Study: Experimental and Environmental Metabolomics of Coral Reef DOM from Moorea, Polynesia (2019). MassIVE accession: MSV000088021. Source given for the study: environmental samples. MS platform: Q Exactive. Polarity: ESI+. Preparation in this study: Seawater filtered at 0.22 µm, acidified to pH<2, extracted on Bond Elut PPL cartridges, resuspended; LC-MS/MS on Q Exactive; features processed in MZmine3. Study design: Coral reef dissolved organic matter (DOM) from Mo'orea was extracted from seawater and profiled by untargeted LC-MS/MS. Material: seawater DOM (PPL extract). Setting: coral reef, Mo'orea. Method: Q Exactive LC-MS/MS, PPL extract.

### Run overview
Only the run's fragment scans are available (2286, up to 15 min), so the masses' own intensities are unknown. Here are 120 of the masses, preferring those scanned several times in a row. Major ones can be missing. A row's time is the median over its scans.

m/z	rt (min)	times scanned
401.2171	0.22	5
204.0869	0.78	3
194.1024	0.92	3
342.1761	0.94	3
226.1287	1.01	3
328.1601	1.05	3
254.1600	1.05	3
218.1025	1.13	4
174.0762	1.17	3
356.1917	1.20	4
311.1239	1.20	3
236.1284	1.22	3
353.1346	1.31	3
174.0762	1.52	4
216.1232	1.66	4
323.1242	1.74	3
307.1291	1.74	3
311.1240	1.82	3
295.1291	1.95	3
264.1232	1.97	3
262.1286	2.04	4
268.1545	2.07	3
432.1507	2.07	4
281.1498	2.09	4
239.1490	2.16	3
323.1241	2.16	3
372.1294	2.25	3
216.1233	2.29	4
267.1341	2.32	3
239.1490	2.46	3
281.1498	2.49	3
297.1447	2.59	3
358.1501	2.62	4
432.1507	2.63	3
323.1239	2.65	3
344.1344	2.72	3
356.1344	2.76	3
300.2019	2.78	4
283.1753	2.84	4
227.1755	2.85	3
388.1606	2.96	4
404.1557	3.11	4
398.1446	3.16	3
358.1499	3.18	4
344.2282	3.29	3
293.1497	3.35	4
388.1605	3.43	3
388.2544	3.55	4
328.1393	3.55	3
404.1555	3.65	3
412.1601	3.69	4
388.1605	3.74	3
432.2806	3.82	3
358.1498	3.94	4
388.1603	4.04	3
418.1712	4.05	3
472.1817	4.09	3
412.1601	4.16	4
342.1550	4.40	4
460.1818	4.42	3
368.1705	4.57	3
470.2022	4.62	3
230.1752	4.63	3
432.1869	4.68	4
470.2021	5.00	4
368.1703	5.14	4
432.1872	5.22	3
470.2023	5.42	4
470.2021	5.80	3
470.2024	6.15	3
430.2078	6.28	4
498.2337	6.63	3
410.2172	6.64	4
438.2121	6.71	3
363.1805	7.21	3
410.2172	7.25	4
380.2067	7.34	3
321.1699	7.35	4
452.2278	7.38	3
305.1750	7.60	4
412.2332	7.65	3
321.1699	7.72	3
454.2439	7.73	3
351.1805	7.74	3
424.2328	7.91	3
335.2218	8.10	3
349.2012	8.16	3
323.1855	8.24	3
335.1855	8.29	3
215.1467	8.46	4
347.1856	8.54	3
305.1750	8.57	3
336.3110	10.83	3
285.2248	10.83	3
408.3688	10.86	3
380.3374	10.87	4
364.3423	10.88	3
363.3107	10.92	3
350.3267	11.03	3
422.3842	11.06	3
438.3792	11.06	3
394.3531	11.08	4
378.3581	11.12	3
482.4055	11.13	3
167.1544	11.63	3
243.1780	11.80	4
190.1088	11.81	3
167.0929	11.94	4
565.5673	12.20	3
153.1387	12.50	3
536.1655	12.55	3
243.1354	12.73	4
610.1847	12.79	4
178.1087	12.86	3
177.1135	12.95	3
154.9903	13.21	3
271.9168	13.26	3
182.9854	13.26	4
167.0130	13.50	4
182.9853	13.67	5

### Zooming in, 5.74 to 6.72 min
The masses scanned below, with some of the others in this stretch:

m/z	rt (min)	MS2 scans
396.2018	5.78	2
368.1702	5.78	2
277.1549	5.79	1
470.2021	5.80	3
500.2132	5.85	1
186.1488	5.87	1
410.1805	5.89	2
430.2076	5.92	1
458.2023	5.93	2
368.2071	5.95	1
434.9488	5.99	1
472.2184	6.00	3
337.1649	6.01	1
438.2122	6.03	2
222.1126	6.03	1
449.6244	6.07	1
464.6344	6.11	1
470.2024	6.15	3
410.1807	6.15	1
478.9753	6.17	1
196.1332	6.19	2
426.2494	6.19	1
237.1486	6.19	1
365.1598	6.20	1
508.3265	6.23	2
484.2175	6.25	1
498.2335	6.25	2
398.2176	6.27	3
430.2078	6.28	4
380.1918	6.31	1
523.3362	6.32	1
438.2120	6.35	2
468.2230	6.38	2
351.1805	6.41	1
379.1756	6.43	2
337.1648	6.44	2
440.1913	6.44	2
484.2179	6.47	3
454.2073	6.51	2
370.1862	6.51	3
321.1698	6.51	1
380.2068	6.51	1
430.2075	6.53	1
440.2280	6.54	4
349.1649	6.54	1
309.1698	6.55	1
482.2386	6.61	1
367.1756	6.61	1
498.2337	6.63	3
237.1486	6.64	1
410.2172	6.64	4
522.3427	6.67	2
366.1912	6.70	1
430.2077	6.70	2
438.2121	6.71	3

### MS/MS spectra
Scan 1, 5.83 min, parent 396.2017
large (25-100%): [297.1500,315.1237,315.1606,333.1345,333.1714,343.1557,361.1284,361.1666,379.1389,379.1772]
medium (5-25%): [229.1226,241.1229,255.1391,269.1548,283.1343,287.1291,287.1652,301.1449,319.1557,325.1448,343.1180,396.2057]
C20H30NO7+; most likely C20H26O7 as [M+NH4]+. No structure assigned.

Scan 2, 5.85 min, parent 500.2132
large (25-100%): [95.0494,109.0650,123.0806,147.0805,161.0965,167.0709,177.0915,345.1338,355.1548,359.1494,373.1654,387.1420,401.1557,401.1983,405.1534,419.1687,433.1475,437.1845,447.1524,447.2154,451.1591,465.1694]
Composition C23H34NO11+; not identified further.
Peak assignments: 95.0494 C6H7O+; 109.0650 C7H9O+; 123.0806 C8H11O+; 147.0805 C10H11O+; 161.0965 C11H13O+; 167.0709 C9H11O3+; 177.0915 C11H13O2+; 355.1548 C21H23O5+; 359.1494 C20H23O6+; 373.1654 C21H25O6+; 451.1591 C22H27O10+

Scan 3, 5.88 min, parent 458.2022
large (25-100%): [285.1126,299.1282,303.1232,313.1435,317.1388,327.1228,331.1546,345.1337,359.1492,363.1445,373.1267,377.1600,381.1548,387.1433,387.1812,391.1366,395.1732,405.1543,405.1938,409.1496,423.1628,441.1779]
C21H32NO10+; most likely C21H28O10 as [M+NH4]+. No structure assigned.
Peak assignments: 299.1282 C18H19O4+; 313.1435 C19H21O4+; 317.1388 C18H21O5+; 327.1228 C19H19O5+; 331.1546 C19H23O5+; 345.1337 C19H21O6+; 359.1492 C20H23O6+; 363.1445 C19H23O7+; 377.1600 C20H25O7+; 381.1548 C19H25O8+; 387.1433 C21H23O7+; 405.1543 C21H25O8+; 409.1496 C20H25O9+

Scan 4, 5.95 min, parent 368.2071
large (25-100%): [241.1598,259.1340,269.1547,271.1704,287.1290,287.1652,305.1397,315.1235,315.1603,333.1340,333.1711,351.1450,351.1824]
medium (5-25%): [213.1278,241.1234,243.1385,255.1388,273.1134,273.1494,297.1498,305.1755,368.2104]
C19H30NO6+; most likely C19H26O6 as [M+NH4]+. No structure assigned.
Peak assignments: 241.1234 C16H17O2+; 241.1598 C17H21O+; 243.1385 C16H19O2+; 255.1388 C17H19O2+; 259.1340 C16H19O3+; 269.1547 C18H21O2+; 271.1704 C18H23O2+; 273.1134 C16H17O4+; 273.1494 C17H21O3+; 287.1290 C17H19O4+; 287.1652 C18H23O3+; 297.1498 C19H21O3+; 305.1755 C18H25O4+; 315.1603 C19H23O4+; 368.2104 C19H30NO6+ (precursor)

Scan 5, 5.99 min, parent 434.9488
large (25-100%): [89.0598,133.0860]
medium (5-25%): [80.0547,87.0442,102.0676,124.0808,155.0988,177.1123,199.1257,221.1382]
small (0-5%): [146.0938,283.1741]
By mass alone: 133.0860 C6H13O3+, 89.0598 C4H9O2+, 87.0442 C4H7O2+.

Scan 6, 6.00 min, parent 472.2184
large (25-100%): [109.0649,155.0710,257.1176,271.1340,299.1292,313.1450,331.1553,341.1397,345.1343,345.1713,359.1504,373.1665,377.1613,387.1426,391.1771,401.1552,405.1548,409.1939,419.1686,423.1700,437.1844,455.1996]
Composition C22H34NO10+; not identified further.
Peak assignments: 109.0649 C7H9O+; 155.0710 C8H11O3+; 257.1176 C16H17O3+; 331.1553 C19H23O5+; 341.1397 C20H21O5+; 345.1343 C19H21O6+; 359.1504 C20H23O6+; 405.1548 C21H25O8+

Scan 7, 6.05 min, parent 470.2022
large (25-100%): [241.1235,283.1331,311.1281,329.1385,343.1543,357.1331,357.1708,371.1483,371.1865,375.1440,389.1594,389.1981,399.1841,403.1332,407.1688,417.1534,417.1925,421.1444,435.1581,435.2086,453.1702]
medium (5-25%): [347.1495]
C22H32NO10+; most likely C22H28O10 as [M+NH4]+. No structure assigned.
Peak assignments: 241.1235 C16H17O2+; 311.1281 C19H19O4+; 329.1385 C19H21O5+; 343.1543 C20H23O5+; 347.1495 C19H23O6+; 357.1331 C20H21O6+; 357.1708 C21H25O5+; 371.1483 C21H23O6+; 375.1440 C20H23O7+; 389.1594 C21H25O7+

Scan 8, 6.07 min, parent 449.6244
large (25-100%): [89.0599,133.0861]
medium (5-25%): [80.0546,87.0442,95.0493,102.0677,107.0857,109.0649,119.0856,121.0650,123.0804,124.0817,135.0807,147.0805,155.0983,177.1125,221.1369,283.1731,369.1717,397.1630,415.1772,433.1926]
By mass alone: 135.0807 C9H11O+, 133.0861 C6H13O3+, 123.0804 C8H11O+, 121.0650 C8H9O+, 119.0856 C9H11+, 109.0649 C7H9O+, 107.0857 C8H11+, 95.0493 C6H7O+, 89.0599 C4H9O2+, 87.0442 C4H7O2+.

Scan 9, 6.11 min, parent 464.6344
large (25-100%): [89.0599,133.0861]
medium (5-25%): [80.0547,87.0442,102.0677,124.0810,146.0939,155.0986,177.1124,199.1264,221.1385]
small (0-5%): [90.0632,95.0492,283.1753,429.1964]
By mass alone: 133.0861 C6H13O3+, 89.0599 C4H9O2+, 87.0442 C4H7O2+.

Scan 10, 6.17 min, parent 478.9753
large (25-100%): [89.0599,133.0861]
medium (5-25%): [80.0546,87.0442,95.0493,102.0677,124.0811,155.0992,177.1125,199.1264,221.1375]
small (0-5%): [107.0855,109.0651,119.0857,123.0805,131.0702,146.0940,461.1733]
By mass alone: 133.0861 C6H13O3+, 95.0493 C6H7O+, 89.0599 C4H9O2+, 87.0442 C4H7O2+.

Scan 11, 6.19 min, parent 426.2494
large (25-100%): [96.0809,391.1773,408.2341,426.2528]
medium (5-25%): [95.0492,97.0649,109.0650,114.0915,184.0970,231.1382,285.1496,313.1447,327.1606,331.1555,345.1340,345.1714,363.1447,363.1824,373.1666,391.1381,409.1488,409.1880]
Tentative composition C22H36NO7+. A better scan would help confirm this.

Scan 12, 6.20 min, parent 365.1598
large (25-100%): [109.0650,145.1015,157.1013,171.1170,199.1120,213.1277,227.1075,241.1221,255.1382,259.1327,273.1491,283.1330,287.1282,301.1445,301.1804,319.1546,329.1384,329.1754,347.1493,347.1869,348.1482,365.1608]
C19H25O7+; most likely C19H24O7 as [M+H]+. No structure assigned.
Peak assignments: 109.0650 C7H9O+; 145.1015 C11H13+; 157.1013 C12H13+; 171.1170 C13H15+; 199.1120 C14H15O+; 213.1277 C15H17O+; 227.1075 C15H15O2+; 241.1221 C16H17O2+; 255.1382 C17H19O2+; 259.1327 C16H19O3+; 273.1491 C17H21O3+; 283.1330 C18H19O3+; 287.1282 C17H19O4+; 301.1445 C18H21O4+; 319.1546 C18H23O5+; 329.1384 C19H21O5+; 347.1493 C19H23O6+; 365.1608 C19H25O7+ (precursor)

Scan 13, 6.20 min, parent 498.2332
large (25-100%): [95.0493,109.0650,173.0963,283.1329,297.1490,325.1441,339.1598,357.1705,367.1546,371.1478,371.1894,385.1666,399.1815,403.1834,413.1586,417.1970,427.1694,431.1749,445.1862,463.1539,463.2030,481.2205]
Composition C24H36NO10+; not identified further.
Peak assignments: 95.0493 C6H7O+; 109.0650 C7H9O+; 173.0963 C12H13O+; 339.1598 C21H23O4+; 357.1705 C21H25O5+; 367.1546 C22H23O5+; 399.1815 C23H27O6+; 403.1834 C18H29NO9+•; 445.1862 C24H29O8+

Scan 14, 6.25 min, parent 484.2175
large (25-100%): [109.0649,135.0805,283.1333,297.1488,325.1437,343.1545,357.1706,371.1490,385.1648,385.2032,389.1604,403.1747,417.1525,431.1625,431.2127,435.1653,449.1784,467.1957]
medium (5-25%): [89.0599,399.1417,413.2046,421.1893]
Composition C23H34NO10+; not identified further.
Peak assignments: 89.0599 C4H9O2+; 109.0649 C7H9O+; 135.0805 C9H11O+; 325.1437 C20H21O4+; 343.1545 C20H23O5+; 357.1706 C21H25O5+; 371.1490 C21H23O6+; 385.1648 C22H25O6+; 389.1604 C21H25O7+; 403.1747 C22H27O7+; 413.2046 C20H31NO8+•; 435.1653 C22H27O9+

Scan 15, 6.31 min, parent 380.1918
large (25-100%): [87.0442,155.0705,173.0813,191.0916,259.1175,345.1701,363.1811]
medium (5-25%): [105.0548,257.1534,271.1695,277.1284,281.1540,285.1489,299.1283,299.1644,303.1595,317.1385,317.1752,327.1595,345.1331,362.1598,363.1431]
[M+NH4]+ of C16H26O9; a weak lead is CC(O)CC(=O)OC(C)CC(=O)OC(C)CC(=O)OC(C)CC(=O)O or something close to it. Likely class: Carboxylic acids and derivatives. A better scan would help confirm this.
Peak assignments: 87.0442 C4H7O2+; 105.0548 C4H9O3+; 155.0705 C8H11O3+; 173.0813 C8H13O4+; 191.0916 C8H15O5+; 259.1175 C12H19O6+; 277.1284 C12H21O7+
Possible structures for C16H26O9 [M+NH4]+ (probability): CC(O)CC(=O)OC(C)CC(=O)OC(C)CC(=O)OC(C)CC(=O)O (0.30); not listed (0.70)

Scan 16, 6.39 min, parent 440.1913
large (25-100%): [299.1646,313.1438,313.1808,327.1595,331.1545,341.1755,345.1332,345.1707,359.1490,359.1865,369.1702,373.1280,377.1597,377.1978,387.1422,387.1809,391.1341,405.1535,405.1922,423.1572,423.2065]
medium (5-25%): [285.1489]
C21H30NO9+; most likely C21H26O9 as [M+NH4]+. No structure assigned.
Peak assignments: 285.1489 C18H21O3+; 299.1646 C19H23O3+; 313.1438 C19H21O4+; 313.1808 C20H25O3+; 327.1595 C20H23O4+; 331.1545 C19H23O5+; 345.1332 C19H21O6+; 345.1707 C20H25O5+; 359.1490 C20H23O6+; 373.1280 C20H21O7+; 377.1597 C20H25O7+

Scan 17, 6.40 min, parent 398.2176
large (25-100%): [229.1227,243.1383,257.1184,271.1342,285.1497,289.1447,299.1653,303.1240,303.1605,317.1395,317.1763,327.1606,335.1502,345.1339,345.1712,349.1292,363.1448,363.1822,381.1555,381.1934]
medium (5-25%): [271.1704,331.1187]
C20H32NO7+; most likely C20H28O7 as [M+NH4]+. No structure assigned.

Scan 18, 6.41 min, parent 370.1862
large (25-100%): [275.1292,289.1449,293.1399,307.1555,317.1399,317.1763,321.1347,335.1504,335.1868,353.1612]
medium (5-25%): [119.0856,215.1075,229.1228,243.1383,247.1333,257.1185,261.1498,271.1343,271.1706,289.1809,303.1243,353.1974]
C18H28NO7+; most likely C18H24O7 as [M+NH4]+. No structure assigned.

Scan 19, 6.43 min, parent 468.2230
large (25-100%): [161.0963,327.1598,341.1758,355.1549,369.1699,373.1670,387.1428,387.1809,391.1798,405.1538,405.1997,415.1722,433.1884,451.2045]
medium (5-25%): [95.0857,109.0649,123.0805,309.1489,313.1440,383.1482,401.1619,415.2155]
Composition C23H34NO9+; not identified further.
Peak assignments: 95.0857 C7H11+; 109.0649 C7H9O+; 123.0805 C8H11O+; 161.0963 C11H13O+; 309.1489 C20H21O3+; 327.1598 C20H23O4+; 341.1758 C21H25O4+; 355.1549 C21H23O5+; 369.1699 C22H25O5+; 383.1482 C22H23O6+; 387.1809 C22H27O6+; 405.1538 C21H25O8+; 405.1997 C18H31NO9+•

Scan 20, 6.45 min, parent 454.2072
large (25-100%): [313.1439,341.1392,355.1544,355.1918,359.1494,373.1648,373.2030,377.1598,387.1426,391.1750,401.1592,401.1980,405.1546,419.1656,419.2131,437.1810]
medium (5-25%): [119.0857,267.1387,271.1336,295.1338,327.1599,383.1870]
C22H32NO9+; most likely C22H28O9 as [M+NH4]+. No structure assigned.
Peak assignments: 119.0857 C9H11+; 271.1336 C17H19O3+; 295.1338 C19H19O3+; 313.1439 C19H21O4+; 327.1599 C20H23O4+; 341.1392 C20H21O5+; 355.1544 C21H23O5+; 359.1494 C20H23O6+; 373.1648 C21H25O6+; 377.1598 C20H25O7+; 391.1750 C21H27O7+; 401.1592 C22H25O7+; 405.1546 C21H25O8+; 437.1810 C22H29O9+

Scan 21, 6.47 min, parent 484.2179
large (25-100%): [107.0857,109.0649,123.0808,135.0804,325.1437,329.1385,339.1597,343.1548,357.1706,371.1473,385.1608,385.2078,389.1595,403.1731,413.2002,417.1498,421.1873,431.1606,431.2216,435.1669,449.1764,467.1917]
C23H34NO10+; most likely C23H30O10 as [M+NH4]+. No structure assigned. A better scan would help confirm this.
Peak assignments: 107.0857 C8H11+; 109.0649 C7H9O+; 123.0808 C8H11O+; 135.0804 C9H11O+; 325.1437 C20H21O4+; 339.1597 C21H23O4+; 343.1548 C20H23O5+; 357.1706 C21H25O5+; 389.1595 C21H25O7+; 421.1873 C22H29O8+; 467.1917 C23H31O10+

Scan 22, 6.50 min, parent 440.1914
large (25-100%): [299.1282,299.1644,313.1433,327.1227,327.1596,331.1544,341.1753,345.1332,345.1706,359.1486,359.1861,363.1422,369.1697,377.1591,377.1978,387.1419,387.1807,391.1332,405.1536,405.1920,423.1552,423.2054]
C21H30NO9+; most likely C21H26O9 as [M+NH4]+. No structure assigned.
Peak assignments: 299.1282 C18H19O4+; 299.1644 C19H23O3+; 313.1433 C19H21O4+; 327.1227 C19H19O5+; 327.1596 C20H23O4+; 331.1544 C19H23O5+; 345.1332 C19H21O6+; 345.1706 C20H25O5+; 359.1486 C20H23O6+; 377.1591 C20H25O7+

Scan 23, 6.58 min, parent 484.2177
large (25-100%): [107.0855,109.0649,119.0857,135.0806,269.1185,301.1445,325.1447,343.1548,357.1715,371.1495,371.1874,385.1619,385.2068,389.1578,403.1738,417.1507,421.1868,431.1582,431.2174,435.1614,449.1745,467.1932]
C23H34NO10+; most likely C23H30O10 as [M+NH4]+. No structure assigned.

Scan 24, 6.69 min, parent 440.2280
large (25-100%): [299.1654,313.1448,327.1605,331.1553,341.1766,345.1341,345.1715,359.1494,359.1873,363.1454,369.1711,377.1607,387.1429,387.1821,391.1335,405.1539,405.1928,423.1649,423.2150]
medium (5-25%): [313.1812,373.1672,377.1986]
C22H34NO8+; most likely C22H30O8 as [M+NH4]+. No structure assigned.

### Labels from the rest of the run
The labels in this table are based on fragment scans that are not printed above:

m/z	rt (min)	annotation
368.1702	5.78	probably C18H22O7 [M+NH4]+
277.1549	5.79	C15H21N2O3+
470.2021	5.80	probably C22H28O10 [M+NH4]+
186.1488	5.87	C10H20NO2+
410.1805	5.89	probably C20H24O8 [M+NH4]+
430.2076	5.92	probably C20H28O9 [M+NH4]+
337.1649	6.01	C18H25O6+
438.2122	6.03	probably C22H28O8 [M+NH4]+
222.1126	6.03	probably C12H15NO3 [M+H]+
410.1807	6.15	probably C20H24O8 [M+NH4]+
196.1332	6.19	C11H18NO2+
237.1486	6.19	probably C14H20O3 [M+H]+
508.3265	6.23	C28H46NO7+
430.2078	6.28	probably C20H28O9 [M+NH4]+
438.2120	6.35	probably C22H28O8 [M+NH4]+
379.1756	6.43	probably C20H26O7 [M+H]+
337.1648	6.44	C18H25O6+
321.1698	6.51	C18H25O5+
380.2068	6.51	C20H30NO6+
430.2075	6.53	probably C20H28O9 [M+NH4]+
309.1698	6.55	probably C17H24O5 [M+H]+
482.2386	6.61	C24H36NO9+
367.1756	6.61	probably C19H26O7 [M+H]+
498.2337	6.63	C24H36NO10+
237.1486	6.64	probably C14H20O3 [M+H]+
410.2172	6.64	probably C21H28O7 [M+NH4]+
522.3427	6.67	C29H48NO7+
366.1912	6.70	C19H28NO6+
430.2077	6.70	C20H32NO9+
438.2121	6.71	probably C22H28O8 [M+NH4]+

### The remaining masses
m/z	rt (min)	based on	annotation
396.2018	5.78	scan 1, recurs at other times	probably C20H26O7 [M+NH4]+ (perhaps background, or a peak's tail)
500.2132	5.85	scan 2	C23H34NO11+
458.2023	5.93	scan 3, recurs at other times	probably C21H28O10 [M+NH4]+ (perhaps background, or a peak's tail)
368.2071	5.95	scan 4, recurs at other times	probably C19H26O6 [M+NH4]+ (perhaps background, or a peak's tail)
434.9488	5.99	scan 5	unknown
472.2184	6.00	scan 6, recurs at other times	C22H34NO10+ (perhaps background, or a peak's tail)
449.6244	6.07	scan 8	unknown
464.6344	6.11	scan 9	unknown
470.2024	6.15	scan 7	probably C22H28O10 [M+NH4]+
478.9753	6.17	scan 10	unknown
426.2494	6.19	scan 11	tentatively C22H36NO7+
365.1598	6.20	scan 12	probably C19H24O7 [M+H]+
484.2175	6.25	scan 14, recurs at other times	C23H34NO10+ (perhaps background, or a peak's tail)
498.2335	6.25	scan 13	C24H36NO10+
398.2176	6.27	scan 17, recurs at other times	probably C20H28O7 [M+NH4]+ (perhaps background, or a peak's tail)
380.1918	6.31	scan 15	tentatively CC(O)CC(=O)OC(C)CC(=O)OC(C)CC(=O)OC(C)CC(=O)O or an isomer, C16H26O9 [M+NH4]+
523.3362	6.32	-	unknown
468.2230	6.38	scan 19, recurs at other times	C23H34NO9+ (perhaps background, or a peak's tail)
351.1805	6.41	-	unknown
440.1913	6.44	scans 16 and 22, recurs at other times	probably C21H26O9 [M+NH4]+ (perhaps background, or a peak's tail)
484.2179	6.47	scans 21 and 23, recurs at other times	probably C23H30O10 [M+NH4]+ (perhaps background, or a peak's tail)
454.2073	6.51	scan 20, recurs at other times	probably C22H28O9 [M+NH4]+ (perhaps background, or a peak's tail)
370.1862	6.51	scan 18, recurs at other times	probably C18H24O7 [M+NH4]+ (perhaps background, or a peak's tail)
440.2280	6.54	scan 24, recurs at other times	probably C22H30O8 [M+NH4]+ (perhaps background, or a peak's tail)
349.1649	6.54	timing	probably [M+H-H2O]+ of the molecule that gives 367.1756 (C19H26O7)

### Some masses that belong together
- At 6.61 min, 2 masses probably come from one molecule, C19H26O7: 367.1756 [M+H]+ and 349.1649 [M+H-H2O]+.